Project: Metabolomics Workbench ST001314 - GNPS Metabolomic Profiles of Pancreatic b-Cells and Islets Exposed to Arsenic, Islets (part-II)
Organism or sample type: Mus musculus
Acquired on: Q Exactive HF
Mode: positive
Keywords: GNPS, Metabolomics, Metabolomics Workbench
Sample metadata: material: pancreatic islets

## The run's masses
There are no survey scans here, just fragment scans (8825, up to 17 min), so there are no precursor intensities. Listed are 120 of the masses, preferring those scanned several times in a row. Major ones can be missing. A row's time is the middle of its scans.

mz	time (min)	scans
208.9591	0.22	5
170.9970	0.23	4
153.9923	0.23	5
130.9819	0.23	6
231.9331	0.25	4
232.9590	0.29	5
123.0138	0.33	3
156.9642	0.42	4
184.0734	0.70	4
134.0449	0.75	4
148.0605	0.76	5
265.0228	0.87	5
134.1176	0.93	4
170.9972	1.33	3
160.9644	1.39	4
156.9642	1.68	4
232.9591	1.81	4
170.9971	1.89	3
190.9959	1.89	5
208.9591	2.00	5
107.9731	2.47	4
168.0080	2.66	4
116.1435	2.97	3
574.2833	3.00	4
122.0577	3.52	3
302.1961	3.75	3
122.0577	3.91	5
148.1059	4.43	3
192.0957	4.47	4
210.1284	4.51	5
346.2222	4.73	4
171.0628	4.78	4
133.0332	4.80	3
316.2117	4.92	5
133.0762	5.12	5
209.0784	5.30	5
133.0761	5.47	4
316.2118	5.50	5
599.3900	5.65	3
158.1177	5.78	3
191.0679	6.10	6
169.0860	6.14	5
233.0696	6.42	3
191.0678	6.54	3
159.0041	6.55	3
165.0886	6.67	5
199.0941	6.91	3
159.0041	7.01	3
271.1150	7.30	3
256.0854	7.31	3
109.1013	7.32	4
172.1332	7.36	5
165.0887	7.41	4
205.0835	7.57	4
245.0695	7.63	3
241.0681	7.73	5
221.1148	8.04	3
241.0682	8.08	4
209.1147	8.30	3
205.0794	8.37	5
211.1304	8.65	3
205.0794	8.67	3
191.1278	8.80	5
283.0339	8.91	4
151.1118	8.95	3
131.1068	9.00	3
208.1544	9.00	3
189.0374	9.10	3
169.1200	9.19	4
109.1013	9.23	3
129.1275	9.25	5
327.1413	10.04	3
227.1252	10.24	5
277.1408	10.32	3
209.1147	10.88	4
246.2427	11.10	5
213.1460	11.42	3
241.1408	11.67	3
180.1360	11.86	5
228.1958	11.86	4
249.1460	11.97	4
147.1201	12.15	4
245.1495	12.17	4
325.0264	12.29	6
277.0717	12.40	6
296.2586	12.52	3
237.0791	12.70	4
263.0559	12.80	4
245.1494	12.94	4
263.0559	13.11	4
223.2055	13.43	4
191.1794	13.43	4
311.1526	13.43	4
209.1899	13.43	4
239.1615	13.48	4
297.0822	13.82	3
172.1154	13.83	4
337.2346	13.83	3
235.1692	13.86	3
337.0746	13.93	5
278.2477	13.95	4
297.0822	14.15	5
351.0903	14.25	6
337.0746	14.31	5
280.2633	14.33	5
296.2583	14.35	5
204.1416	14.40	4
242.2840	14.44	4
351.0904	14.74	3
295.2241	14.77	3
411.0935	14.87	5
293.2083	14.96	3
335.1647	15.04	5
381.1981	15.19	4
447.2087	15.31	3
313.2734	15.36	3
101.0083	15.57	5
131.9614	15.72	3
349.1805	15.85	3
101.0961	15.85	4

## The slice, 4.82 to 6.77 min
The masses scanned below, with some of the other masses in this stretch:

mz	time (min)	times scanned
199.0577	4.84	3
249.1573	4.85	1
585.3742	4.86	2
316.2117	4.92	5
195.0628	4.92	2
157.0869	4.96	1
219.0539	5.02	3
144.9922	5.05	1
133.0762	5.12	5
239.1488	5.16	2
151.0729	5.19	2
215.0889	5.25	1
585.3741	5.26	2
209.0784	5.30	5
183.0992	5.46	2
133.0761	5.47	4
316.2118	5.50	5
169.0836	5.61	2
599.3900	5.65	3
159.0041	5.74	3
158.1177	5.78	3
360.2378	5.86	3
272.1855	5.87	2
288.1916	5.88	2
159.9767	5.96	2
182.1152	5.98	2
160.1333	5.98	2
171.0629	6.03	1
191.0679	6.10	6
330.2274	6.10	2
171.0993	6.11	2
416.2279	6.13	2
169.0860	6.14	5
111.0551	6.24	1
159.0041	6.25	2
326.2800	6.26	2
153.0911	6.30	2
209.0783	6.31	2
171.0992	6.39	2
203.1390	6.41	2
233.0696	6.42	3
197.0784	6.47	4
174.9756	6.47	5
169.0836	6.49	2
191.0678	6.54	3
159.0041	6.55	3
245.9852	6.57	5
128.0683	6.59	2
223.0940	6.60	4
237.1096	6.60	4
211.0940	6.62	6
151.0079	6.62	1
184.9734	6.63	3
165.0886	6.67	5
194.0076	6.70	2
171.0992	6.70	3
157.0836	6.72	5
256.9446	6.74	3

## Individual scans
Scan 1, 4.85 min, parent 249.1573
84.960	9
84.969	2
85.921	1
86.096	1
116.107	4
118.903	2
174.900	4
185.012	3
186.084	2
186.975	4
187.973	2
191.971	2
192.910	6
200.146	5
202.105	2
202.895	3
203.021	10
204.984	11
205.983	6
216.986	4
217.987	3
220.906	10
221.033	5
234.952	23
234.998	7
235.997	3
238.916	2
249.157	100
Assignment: Ion formula C12H22N2NaO2+; adduct and structure open. This ion alone may not settle the call.

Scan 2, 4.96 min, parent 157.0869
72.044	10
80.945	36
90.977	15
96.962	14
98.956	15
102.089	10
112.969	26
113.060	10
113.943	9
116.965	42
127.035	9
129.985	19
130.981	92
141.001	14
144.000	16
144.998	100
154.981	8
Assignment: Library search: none. No formula scored well.

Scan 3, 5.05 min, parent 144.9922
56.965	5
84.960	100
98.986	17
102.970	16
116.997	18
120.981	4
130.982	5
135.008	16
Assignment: Reads as inorganic or metal-containing ion. Estimated probability 0.80.

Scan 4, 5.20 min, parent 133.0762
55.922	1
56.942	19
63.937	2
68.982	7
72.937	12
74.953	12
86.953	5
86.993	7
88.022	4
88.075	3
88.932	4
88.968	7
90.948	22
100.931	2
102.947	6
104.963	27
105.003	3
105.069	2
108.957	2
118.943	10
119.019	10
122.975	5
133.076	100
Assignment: Ion formula probably C8H9N2+. This spectrum alone may not be enough to confirm it. Much of the strong signal is not assigned to this ion.

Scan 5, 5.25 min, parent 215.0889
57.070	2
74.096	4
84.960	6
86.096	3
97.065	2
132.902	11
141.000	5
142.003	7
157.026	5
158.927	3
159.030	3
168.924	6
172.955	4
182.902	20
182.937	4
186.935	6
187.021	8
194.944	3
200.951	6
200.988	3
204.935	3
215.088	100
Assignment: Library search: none. No formula scored well.

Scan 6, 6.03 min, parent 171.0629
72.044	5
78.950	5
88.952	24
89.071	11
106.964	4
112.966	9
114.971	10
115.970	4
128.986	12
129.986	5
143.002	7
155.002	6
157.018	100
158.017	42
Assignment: Ion formula probably C6H12NaO4+. This spectrum alone may not be enough to confirm it. Much of the strong signal is not assigned to this ion.

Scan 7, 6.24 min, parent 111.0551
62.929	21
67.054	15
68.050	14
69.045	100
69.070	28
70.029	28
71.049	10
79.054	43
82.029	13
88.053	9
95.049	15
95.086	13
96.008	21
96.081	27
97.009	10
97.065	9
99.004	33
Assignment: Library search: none. No formula scored well. Mass differences fit C2H2O to 69.045, HNCO to 68.050.

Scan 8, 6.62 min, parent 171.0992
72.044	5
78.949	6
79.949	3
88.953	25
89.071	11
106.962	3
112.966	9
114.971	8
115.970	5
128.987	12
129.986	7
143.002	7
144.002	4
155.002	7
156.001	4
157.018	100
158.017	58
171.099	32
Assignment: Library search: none. No formula scored well.

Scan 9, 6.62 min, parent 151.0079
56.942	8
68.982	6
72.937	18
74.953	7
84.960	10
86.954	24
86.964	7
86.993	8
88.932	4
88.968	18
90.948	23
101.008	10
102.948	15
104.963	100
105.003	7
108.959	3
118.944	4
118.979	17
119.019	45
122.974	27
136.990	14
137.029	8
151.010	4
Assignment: Reads as inorganic or metal-containing ion. Estimated probability 0.80.

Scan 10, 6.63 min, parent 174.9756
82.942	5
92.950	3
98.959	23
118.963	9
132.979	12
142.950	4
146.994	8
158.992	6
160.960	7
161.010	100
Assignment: Reads as inorganic or metal-containing ion. Estimated probability 0.80.

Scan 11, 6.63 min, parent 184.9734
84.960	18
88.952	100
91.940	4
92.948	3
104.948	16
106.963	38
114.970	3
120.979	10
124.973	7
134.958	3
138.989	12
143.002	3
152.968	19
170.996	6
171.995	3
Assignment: Reads as inorganic or metal-containing ion. Estimated probability 0.80.

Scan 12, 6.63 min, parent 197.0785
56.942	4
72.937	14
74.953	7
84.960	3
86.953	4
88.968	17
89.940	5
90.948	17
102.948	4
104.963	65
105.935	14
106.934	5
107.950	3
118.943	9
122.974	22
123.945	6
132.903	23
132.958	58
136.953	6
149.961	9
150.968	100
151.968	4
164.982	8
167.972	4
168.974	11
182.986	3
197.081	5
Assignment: Reads as inorganic or metal-containing ion. Estimated probability 0.80.

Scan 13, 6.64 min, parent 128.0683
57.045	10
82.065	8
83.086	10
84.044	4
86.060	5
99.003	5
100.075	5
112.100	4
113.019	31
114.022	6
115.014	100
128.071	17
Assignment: Ion formula C4H11NNaO2+; adduct and structure open. This ion alone may not settle the call. Much of the strong signal is not assigned to this ion.

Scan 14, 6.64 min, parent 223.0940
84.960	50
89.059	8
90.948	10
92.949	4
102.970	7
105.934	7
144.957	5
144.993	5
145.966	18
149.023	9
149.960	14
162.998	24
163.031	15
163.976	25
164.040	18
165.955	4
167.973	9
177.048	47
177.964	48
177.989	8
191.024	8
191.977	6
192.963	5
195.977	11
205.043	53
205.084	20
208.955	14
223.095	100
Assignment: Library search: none. No formula scored well. Mass differences fit H2O to 205.084.

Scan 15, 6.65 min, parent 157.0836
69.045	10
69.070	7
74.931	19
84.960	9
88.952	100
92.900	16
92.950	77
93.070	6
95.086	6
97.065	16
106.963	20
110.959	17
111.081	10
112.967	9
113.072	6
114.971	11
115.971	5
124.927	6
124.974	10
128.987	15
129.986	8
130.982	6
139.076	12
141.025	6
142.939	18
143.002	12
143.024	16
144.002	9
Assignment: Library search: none. No formula scored well.

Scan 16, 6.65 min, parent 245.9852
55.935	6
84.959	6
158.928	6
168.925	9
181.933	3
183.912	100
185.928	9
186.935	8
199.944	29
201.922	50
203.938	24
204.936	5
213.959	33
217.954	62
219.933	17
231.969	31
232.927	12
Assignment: Reads as inorganic or metal-containing ion. Estimated probability 0.80.

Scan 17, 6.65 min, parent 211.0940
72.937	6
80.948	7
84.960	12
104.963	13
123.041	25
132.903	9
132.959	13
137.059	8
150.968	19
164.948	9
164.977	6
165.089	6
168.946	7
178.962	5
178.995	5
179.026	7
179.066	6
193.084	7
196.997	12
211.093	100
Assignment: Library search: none. No formula scored well. Mass differences fit H2O to 193.084, CH2O2 to 165.089.

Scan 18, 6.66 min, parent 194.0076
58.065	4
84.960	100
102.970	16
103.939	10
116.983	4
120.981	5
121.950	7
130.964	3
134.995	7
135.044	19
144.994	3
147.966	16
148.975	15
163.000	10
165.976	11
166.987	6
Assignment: Reads as inorganic or metal-containing ion. Estimated probability 0.80.

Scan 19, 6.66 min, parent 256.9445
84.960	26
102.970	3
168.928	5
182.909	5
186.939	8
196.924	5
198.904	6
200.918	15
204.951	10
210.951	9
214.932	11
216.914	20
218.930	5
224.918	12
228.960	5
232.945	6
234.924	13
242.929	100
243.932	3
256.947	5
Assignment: Reads as inorganic or metal-containing ion. Estimated probability 0.80.

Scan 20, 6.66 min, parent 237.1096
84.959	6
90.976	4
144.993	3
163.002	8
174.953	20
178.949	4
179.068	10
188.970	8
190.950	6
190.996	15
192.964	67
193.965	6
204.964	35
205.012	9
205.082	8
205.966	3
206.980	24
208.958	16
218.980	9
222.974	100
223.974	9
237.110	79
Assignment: Reads as inorganic or metal-containing ion. Estimated probability 0.80.

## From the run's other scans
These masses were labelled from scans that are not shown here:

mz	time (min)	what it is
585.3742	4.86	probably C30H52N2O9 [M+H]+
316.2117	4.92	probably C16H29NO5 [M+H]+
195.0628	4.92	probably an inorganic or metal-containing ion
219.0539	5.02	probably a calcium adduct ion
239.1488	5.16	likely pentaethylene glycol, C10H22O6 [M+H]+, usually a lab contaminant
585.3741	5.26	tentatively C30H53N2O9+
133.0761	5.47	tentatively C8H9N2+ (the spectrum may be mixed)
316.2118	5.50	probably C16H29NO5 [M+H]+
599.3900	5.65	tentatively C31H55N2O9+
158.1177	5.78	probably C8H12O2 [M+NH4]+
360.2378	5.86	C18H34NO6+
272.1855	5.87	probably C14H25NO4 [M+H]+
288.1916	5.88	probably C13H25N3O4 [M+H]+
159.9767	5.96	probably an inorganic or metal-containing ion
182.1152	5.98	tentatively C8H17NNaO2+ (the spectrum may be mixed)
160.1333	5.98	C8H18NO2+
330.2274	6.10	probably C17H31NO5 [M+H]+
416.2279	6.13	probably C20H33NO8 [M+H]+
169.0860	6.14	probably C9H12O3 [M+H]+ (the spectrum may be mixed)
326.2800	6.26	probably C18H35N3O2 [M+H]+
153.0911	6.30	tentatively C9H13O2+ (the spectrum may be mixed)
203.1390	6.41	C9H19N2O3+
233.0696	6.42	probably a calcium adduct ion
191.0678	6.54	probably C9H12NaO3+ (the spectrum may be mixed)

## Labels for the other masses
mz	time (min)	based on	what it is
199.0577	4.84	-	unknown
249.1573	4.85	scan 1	probably C12H22N2NaO2+
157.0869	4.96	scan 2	unknown
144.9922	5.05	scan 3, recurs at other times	probably an inorganic or metal-containing ion (perhaps background, or a peak's tail)
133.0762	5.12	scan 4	tentatively C8H9N2+ (the spectrum may be mixed)
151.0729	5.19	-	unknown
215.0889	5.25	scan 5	unknown
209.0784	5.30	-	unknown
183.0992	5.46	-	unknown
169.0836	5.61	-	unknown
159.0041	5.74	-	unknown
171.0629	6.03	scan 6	tentatively C6H12NaO4+ (the spectrum may be mixed)
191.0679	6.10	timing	probably [M+Na]+ of the molecule that gives 169.0860 (C9H12O3)
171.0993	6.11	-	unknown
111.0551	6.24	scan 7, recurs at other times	unknown (perhaps background, or a peak's tail)
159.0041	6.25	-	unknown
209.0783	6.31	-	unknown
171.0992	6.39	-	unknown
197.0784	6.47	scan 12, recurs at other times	probably an inorganic or metal-containing ion (perhaps background, or a peak's tail)
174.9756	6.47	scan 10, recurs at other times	probably an inorganic or metal-containing ion (perhaps background, or a peak's tail)
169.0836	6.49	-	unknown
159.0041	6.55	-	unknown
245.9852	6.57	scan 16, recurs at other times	probably an inorganic or metal-containing ion (perhaps background, or a peak's tail)
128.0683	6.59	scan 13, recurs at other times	probably C4H11NNaO2+ (the spectrum may be mixed) (perhaps background, or a peak's tail)
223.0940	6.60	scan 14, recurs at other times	unknown (perhaps background, or a peak's tail)
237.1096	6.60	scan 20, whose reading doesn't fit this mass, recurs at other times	unknown (perhaps background, or a peak's tail)
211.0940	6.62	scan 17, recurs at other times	unknown (perhaps background, or a peak's tail)
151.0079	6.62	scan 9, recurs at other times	probably an inorganic or metal-containing ion (perhaps background, or a peak's tail)
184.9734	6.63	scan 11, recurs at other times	probably an inorganic or metal-containing ion (perhaps background, or a peak's tail)
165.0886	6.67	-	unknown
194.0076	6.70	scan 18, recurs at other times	probably an inorganic or metal-containing ion (perhaps background, or a peak's tail)
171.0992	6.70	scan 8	unknown
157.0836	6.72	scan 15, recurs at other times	unknown (perhaps background, or a peak's tail)
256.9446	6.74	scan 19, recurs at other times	probably an inorganic or metal-containing ion (perhaps background, or a peak's tail)

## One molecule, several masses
- At 6.14 min, 2 masses probably come from one molecule, C9H12O3: 169.0860 [M+H]+ and 191.0679 [M+Na]+.